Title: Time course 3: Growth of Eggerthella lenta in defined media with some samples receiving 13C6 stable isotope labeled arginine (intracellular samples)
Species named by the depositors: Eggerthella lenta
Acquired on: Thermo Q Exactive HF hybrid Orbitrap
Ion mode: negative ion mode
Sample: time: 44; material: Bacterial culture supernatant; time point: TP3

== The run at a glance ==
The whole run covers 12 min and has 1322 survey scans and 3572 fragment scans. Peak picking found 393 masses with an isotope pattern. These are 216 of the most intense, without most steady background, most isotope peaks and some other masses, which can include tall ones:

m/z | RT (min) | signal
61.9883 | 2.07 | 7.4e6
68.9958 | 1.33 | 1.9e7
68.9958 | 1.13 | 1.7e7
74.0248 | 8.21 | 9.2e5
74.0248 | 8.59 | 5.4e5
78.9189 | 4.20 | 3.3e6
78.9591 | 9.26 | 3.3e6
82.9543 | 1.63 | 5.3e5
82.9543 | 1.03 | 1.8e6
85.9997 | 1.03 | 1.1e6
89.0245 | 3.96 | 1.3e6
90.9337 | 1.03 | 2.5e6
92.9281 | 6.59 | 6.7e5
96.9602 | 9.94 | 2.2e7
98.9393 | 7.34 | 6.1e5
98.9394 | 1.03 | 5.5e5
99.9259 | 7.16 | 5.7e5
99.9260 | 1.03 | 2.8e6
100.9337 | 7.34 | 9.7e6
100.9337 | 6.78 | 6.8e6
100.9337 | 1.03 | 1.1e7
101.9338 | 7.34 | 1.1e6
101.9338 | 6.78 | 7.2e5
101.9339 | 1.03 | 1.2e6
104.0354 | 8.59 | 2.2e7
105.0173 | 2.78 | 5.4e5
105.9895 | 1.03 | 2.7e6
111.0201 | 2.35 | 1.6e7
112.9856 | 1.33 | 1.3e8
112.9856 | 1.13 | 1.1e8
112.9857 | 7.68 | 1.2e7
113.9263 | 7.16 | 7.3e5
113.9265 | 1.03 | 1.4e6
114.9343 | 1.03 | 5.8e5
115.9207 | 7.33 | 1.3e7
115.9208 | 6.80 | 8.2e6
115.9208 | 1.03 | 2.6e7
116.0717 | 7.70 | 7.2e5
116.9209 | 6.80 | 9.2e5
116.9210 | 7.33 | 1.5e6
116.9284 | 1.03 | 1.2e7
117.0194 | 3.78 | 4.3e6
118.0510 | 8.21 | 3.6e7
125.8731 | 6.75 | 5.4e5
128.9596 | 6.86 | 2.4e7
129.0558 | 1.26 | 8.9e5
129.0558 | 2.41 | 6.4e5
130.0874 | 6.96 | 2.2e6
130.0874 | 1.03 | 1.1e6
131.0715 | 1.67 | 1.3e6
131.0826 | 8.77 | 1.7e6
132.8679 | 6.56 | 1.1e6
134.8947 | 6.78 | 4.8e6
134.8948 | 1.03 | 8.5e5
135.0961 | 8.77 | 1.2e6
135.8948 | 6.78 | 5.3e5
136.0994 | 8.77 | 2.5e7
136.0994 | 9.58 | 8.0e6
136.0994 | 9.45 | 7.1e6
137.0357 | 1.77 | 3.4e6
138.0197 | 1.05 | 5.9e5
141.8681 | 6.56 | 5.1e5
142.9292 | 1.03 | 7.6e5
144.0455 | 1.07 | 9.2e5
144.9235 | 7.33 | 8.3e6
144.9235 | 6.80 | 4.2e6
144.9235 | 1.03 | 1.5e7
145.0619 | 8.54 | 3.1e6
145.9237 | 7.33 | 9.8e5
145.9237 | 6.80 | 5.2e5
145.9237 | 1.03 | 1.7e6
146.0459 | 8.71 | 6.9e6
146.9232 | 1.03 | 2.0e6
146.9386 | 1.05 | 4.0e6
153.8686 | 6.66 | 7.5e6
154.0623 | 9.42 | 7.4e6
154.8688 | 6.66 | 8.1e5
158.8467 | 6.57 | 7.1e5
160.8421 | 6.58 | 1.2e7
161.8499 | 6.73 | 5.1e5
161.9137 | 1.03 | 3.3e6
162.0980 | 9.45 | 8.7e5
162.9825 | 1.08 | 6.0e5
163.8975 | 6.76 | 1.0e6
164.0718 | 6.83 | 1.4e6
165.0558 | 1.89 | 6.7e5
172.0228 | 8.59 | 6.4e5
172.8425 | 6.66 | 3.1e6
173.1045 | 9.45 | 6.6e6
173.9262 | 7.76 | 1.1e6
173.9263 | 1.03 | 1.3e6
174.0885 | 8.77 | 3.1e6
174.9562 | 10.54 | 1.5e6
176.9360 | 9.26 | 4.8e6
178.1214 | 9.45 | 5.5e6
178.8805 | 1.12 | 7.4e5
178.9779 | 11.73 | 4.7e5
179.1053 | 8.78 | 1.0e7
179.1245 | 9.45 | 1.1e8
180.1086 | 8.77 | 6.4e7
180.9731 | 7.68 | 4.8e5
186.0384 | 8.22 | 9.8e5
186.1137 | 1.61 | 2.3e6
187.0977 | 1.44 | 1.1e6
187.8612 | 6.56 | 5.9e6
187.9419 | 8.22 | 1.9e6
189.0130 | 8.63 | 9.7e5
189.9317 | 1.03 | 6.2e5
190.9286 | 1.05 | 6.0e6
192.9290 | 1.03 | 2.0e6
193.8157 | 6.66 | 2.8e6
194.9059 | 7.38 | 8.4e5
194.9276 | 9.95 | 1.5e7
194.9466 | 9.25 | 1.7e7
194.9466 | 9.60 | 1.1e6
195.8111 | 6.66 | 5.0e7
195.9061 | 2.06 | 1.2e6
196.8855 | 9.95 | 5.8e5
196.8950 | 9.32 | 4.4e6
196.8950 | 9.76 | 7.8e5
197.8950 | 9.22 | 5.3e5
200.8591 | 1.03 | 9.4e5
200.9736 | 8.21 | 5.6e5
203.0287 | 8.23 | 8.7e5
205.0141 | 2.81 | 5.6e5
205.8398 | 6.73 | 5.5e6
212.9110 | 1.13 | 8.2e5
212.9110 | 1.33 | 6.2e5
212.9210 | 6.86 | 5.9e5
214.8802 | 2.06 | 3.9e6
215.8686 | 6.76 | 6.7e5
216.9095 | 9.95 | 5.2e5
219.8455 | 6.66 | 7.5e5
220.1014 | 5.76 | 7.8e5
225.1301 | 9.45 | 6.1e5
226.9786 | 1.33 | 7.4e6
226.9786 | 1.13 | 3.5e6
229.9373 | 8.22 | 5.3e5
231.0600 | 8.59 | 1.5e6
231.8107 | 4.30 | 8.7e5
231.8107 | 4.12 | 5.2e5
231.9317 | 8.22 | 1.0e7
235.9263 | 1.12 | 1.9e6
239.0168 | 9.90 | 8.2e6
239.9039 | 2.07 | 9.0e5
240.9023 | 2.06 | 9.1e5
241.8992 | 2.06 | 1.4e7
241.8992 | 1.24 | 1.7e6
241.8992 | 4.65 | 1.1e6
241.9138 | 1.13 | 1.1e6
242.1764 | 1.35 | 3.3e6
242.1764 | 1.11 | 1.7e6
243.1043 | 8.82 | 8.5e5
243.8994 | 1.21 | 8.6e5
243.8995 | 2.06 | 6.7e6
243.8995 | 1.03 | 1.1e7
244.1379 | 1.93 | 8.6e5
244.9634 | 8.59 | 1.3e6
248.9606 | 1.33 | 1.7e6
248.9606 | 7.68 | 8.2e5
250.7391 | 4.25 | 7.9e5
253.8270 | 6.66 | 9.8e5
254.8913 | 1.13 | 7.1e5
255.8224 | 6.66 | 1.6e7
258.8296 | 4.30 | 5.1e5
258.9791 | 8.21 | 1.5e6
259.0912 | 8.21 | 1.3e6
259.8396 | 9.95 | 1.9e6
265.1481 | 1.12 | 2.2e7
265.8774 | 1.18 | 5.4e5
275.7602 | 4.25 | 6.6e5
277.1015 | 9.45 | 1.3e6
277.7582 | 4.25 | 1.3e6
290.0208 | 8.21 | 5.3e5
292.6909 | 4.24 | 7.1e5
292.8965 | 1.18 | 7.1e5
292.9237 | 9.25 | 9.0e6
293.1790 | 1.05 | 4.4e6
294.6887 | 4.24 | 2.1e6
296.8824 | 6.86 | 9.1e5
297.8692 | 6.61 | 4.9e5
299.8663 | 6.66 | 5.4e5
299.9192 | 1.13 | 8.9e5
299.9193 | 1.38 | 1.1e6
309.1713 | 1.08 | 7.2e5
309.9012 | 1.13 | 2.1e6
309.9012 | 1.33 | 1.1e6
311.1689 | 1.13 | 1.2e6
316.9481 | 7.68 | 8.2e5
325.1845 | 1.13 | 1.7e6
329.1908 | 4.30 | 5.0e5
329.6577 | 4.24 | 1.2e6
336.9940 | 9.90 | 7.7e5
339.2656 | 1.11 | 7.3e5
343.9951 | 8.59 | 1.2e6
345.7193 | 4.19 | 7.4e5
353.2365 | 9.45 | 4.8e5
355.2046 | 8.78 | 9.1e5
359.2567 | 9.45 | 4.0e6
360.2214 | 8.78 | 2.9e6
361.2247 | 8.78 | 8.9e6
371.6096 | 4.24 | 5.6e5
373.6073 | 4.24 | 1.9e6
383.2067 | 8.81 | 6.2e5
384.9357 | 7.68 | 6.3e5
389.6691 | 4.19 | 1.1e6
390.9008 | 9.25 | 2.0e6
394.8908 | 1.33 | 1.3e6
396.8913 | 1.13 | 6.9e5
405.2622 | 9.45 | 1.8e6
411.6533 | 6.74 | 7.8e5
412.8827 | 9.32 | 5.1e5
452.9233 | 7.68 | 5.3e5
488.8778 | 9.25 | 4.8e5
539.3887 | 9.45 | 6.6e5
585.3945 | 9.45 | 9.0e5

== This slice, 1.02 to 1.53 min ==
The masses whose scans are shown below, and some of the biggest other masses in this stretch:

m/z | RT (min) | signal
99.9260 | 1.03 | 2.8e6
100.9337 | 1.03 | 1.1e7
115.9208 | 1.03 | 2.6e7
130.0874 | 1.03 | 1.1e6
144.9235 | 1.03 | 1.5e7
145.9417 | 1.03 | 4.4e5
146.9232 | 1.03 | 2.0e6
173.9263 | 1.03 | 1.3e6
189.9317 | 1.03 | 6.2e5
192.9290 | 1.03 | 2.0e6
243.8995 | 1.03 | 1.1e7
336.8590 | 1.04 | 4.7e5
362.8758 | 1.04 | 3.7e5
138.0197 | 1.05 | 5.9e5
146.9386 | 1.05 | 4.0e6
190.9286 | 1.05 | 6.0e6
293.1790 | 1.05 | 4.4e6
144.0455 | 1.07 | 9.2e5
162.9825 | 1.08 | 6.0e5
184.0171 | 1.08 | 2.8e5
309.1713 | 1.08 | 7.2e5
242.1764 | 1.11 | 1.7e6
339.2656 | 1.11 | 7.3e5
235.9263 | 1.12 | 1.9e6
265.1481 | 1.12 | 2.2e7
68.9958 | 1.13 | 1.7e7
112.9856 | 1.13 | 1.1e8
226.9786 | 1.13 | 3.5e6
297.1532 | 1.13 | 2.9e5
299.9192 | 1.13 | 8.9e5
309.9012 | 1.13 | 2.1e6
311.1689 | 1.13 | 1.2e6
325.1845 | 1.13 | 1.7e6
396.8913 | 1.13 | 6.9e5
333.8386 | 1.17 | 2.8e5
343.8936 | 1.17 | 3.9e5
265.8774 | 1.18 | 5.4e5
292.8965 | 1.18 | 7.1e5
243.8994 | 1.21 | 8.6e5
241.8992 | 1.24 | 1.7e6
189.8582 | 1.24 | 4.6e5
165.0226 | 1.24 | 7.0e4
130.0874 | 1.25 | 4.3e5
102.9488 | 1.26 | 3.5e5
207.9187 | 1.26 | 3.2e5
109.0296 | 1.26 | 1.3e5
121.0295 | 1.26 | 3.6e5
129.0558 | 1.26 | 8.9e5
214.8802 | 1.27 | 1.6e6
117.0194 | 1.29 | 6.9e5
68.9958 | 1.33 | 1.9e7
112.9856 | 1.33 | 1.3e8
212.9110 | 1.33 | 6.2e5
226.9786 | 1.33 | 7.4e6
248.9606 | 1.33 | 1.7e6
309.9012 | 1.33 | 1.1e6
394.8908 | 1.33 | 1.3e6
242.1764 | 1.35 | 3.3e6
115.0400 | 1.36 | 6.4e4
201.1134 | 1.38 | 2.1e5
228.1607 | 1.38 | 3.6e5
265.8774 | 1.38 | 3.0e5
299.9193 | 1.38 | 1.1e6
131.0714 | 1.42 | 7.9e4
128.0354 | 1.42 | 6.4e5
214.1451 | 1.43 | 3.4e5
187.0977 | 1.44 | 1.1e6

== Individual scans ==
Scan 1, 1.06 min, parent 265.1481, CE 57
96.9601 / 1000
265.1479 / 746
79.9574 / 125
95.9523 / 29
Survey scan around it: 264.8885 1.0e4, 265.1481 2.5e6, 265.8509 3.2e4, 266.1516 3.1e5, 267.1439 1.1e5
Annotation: Dodecyl sulfate, CCCCCCCCCCCCOS(=O)(=O)O or a close isomer (C12H26O4S, [M-H]-). Likely class: Organic sulfuric acids and derivatives.
Annotated peaks:
m/z 265.1479 C12H25O4S- precursor
m/z 96.9601 HO4S-

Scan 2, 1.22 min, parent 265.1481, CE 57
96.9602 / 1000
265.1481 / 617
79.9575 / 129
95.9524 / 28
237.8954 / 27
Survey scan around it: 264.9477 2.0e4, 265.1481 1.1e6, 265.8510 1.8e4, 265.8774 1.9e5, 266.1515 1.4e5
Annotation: Dodecyl sulfate, CCCCCCCCCCCCOS(=O)(=O)O or a close isomer (C12H26O4S, [M-H]-). Likely class: Organic sulfuric acids and derivatives.
Annotated peaks:
m/z 265.1481 C12H25O4S- precursor
m/z 96.9602 HO4S-

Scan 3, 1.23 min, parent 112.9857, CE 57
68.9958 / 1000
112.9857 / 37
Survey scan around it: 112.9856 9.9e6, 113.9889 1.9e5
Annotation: Likely Trifluoroacetic acid, O=C(O)C(F)(F)F (C2HF3O2, [M-H]-). Likely class: Carboxylic acids and derivatives. A better scan would help confirm this.
Annotated peaks:
m/z 112.9857 C2F3O2- precursor
m/z 68.9958 CF3-
Candidates for C2HF3O2 [M-H]-, with the chance of each:
Trifluoroacetic acid, O=C(O)C(F)(F)F 0.72
other 0.28

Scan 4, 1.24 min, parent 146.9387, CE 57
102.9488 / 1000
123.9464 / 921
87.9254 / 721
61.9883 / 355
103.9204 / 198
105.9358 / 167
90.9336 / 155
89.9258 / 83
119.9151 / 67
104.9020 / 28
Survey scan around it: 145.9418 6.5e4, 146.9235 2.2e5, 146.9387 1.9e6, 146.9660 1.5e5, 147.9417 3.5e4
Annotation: Reads as inorganic or metal-containing ion.

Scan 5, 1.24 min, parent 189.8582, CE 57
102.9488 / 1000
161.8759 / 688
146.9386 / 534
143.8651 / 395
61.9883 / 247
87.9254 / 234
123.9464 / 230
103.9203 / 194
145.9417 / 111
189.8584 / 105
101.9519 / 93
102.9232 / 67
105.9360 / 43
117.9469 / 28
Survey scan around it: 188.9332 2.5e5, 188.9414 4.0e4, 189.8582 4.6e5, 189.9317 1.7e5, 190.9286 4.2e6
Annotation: Reads as inorganic or metal-containing ion.

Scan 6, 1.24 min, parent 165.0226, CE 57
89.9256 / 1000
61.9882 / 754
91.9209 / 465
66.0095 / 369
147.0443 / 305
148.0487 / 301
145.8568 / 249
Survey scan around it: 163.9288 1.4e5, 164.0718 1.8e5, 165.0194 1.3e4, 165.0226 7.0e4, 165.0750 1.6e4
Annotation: Reads as inorganic or metal-containing ion. A better scan would help confirm this.

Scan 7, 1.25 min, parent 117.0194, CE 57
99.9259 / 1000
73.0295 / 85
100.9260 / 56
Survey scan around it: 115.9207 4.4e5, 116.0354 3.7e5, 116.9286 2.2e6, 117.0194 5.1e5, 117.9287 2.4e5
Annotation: The ion is C4H5O4-. The spectrum may be mixed.

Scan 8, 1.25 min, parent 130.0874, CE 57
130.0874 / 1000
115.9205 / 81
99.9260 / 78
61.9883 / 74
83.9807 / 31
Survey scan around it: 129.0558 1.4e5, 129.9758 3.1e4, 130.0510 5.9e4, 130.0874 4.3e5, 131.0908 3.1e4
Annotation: Ion formula probably C6H12NO2-.

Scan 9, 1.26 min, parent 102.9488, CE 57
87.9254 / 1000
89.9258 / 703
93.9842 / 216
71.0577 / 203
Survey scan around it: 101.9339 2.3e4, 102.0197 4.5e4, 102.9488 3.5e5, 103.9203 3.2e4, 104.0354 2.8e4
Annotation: Reads as inorganic or metal-containing ion.

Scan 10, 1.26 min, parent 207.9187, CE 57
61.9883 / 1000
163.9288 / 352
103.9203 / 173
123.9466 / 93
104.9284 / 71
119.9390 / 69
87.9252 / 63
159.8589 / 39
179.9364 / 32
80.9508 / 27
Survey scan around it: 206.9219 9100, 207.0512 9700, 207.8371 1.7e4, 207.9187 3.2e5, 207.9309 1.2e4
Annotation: Reads as inorganic or metal-containing ion.

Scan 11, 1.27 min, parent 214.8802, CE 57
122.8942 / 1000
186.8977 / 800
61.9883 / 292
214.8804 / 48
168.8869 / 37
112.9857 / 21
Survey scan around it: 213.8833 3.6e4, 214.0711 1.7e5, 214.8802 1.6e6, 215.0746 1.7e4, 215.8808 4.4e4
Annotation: Reads as inorganic or metal-containing ion.

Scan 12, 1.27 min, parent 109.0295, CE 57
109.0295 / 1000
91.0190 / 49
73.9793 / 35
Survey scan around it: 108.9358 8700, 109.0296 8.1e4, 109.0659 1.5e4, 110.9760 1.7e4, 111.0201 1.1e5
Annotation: Ion C6H5O2-, likely [M-H]- of C6H6O2; structure open. A better scan would help confirm this.
Candidates for C6H6O2 [M-H]-, with the chance of each:
Catechol, Oc1ccccc1O 0.33
other 0.67

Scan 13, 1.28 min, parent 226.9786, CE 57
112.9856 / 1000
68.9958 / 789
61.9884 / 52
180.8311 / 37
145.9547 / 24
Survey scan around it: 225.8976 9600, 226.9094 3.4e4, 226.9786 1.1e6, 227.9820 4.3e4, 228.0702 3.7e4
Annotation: Elutes with scan 3, and the two masses fit one molecule, C2HF3O2, as [M-H]- there and [2M-H]- here. That would make the ion C4HF6O4-.
Annotated peaks:
m/z 112.9856 C2F3O2-
m/z 68.9958 CF3-

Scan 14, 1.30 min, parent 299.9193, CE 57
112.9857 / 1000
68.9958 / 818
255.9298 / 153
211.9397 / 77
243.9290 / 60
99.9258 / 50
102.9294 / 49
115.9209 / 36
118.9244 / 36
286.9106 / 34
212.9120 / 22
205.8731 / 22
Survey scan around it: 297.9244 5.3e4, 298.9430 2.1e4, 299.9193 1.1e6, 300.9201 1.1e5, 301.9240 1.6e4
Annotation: Reads as inorganic or metal-containing ion.

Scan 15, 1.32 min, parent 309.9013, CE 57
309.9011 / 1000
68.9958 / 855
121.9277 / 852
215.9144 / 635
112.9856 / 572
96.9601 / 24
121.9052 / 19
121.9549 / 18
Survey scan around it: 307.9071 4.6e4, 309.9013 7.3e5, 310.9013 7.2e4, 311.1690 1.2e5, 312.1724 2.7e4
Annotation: Reads as inorganic or metal-containing ion.

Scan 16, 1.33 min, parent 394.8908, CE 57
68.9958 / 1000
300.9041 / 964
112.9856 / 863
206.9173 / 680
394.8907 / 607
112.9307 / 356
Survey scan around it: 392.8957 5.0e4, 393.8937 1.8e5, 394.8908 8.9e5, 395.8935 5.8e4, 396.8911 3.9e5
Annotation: Reads as inorganic or metal-containing ion.

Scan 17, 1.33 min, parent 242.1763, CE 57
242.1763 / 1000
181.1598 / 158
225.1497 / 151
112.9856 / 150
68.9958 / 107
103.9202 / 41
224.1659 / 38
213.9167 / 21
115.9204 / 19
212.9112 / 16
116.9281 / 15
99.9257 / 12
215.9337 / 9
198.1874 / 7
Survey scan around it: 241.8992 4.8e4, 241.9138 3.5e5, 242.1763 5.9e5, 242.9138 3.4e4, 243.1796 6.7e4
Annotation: Ion C13H24NO3-, likely [M-H]- of C13H25NO3; structure open. Likely class: Fatty Acyls.
Annotated peaks:
m/z 242.1763 C13H24NO3- precursor
m/z 225.1497 C13H21O3-
m/z 224.1659 C13H22NO2-
m/z 198.1874 C12H24NO-
m/z 181.1598 C12H21O-
Candidates for C13H25NO3 [M-H]-, with the chance of each:
13-amino-13-oxotridecanoic acid, NC(=O)CCCCCCCCCCCC(=O)O (in silico) 0.19
other 0.81

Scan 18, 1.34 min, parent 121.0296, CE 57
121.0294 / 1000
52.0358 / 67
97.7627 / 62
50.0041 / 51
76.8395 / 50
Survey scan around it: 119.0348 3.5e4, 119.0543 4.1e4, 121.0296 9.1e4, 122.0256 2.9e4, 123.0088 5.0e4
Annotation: The ion is C7H5O2-. A better scan would help confirm this.

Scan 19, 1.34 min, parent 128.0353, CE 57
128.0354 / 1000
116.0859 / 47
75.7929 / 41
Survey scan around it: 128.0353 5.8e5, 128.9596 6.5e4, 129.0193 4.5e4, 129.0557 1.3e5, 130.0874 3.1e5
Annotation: The ion is C5H6NO3-. A better scan would help confirm this.

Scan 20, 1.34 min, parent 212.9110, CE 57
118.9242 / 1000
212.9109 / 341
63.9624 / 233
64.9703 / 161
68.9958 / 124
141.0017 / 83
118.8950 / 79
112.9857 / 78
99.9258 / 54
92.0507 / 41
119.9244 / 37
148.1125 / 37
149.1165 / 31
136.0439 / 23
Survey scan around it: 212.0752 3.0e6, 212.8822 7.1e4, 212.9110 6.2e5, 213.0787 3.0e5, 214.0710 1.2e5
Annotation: Reads as inorganic or metal-containing ion.

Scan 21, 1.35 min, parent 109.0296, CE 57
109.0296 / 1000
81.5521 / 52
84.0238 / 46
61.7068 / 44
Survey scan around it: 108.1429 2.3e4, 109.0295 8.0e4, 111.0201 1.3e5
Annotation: The ion is C6H5O2-. A better scan would help confirm this.

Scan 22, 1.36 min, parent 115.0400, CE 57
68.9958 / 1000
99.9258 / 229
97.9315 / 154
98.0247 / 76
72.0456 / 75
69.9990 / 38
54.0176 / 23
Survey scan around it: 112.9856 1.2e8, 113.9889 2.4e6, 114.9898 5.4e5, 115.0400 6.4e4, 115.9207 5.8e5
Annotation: Ion formula probably C5H7O3-. Much of the strong signal is not assigned to this ion. The spectrum may be mixed.

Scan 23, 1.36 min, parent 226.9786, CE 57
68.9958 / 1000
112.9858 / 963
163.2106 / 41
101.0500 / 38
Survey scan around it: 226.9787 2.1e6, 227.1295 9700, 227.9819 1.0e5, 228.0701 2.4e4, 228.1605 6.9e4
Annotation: Appears at about the same time as scan 3, and the two masses fit one molecule, C2HF3O2, as [M-H]- there and [2M-H]- here. The ion is then C4HF6O4-.
Annotated peaks:
m/z 112.9858 C2F3O2-
m/z 68.9958 CF3-

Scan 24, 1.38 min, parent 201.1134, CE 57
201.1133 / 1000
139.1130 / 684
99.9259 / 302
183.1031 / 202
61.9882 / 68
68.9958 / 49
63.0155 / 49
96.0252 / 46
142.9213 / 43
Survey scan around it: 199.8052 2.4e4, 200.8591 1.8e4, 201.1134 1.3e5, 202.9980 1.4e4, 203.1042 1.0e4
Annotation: Ion C10H17O4-, likely [M-H]- of C10H18O4; structure open. Likely class: Fatty Acyls.
Annotated peaks:
m/z 201.1133 C10H17O4- precursor
m/z 183.1031 C10H15O3-
m/z 139.1130 C9H15O-

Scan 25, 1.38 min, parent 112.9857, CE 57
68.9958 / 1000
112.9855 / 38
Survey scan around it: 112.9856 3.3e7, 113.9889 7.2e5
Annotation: Tentatively Trifluoroacetic acid, O=C(O)C(F)(F)F (C2HF3O2, [M-H]-). Likely class: Carboxylic acids and derivatives. A better scan would help confirm this.
Annotated peaks:
m/z 112.9855 C2F3O2- precursor
m/z 68.9958 CF3-
Candidates for C2HF3O2 [M-H]-, with the chance of each:
Trifluoroacetic acid, O=C(O)C(F)(F)F 0.55
2,2-difluoro-2-hydroxyacetyl fluoride, O=C(F)C(O)(F)F 0.06
3,3,4-trifluorodioxetane, FC1OOC1(F)F 0.03
other 0.36

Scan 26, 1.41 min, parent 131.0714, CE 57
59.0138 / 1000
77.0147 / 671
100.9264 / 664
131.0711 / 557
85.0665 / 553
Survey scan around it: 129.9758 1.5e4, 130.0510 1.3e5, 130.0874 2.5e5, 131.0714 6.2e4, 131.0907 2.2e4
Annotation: The ion is C6H11O3-.
Annotated peaks:
m/z 131.0711 C6H11O3- precursor
m/z 85.0665 C5H9O-
m/z 59.0138 C2H3O2-

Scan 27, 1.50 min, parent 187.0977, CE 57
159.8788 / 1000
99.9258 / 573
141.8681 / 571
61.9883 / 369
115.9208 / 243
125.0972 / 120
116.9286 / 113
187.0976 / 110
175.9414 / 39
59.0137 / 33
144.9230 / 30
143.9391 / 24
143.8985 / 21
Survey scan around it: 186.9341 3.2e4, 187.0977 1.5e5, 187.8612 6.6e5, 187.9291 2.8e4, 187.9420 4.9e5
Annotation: Ion formula probably C9H15O4-. Much of the strong signal is not assigned to this ion.

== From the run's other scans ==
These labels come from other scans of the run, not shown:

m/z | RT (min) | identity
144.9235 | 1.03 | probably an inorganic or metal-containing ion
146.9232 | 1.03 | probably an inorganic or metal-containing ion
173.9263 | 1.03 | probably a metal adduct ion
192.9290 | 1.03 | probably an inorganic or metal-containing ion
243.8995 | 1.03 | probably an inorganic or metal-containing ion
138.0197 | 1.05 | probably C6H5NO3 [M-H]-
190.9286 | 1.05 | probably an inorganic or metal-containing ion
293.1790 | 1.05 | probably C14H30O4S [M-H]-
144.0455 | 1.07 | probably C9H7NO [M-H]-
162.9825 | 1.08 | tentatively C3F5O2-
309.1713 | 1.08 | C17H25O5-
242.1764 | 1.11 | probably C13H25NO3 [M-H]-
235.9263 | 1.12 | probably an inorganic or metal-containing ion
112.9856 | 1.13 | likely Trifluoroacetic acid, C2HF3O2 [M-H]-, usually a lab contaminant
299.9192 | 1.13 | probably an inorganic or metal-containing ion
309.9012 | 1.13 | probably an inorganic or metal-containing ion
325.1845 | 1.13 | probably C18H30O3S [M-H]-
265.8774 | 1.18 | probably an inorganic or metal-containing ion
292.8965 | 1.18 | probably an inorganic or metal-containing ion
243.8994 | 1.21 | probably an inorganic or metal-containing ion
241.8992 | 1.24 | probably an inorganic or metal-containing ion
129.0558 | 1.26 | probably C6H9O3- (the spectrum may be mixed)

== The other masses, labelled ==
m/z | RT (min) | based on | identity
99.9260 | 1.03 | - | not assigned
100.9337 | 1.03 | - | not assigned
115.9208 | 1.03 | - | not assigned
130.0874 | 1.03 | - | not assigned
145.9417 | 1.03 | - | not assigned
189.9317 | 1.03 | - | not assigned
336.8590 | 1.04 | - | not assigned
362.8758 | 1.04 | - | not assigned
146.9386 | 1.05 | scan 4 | probably an inorganic or metal-containing ion
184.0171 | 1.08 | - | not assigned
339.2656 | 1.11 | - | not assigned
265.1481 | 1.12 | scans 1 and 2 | Dodecyl sulfate or an isomer, C12H26O4S [M-H]-, usually a lab contaminant
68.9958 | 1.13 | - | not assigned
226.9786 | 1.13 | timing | probably [2M-H]- of the molecule that gives 112.9856 (likely Trifluoroacetic acid), usually a lab contaminant
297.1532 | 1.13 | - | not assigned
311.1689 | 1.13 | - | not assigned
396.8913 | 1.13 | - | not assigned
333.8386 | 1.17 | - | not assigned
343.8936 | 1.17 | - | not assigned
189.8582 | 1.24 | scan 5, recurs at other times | probably an inorganic or metal-containing ion (perhaps background, or a peak's tail)
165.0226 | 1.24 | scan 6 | probably an inorganic or metal-containing ion
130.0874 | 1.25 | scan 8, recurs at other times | tentatively C6H12NO2- (perhaps background, or a peak's tail)
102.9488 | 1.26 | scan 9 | probably an inorganic or metal-containing ion
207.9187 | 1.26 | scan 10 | probably an inorganic or metal-containing ion
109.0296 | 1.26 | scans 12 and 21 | probably C6H6O2 [M-H]-
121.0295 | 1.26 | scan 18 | probably C7H5O2-
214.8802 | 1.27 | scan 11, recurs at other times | probably an inorganic or metal-containing ion (perhaps background, or a peak's tail)
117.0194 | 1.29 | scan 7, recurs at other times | probably C4H5O4- (the spectrum may be mixed) (perhaps background, or a peak's tail)
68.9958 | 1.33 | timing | probably an in-source fragment of the molecule that gives 112.9856 (likely Trifluoroacetic acid), usually a lab contaminant
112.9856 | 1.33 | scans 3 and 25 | likely Trifluoroacetic acid, C2HF3O2 [M-H]-, usually a lab contaminant
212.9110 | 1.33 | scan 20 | probably an inorganic or metal-containing ion
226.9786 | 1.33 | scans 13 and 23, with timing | probably [2M-H]- of the molecule that gives 112.9856 (likely Trifluoroacetic acid), usually a lab contaminant
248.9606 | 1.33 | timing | probably [2M+Na-2H]- of the molecule that gives 112.9856 (likely Trifluoroacetic acid), usually a lab contaminant
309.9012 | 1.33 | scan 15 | probably an inorganic or metal-containing ion
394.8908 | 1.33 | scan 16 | probably an inorganic or metal-containing ion
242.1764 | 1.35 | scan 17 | probably C13H25NO3 [M-H]-
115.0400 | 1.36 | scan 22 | tentatively C5H7O3- (the spectrum may be mixed)
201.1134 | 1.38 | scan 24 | probably C10H18O4 [M-H]-
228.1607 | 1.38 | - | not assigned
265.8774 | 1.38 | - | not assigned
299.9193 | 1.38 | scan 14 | probably an inorganic or metal-containing ion
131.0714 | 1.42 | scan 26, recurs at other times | C6H11O3- (perhaps background, or a peak's tail)
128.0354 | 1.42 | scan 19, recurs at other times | probably C5H6NO3- (perhaps background, or a peak's tail)
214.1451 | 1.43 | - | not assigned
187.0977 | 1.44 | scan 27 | tentatively C9H15O4- (the spectrum may be mixed)

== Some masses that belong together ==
- At 1.13 min, 2 masses probably come from one molecule, likely Trifluoroacetic acid (C2HF3O2), usually a lab contaminant: 112.9856 [M-H]- and 226.9786 [2M-H]-.
- At 1.33 min, 4 masses probably come from one molecule, likely Trifluoroacetic acid (C2HF3O2), usually a lab contaminant: 112.9856 [M-H]-, 226.9786 [2M-H]-, 248.9606 [2M+Na-2H]- and 68.9958 fragment.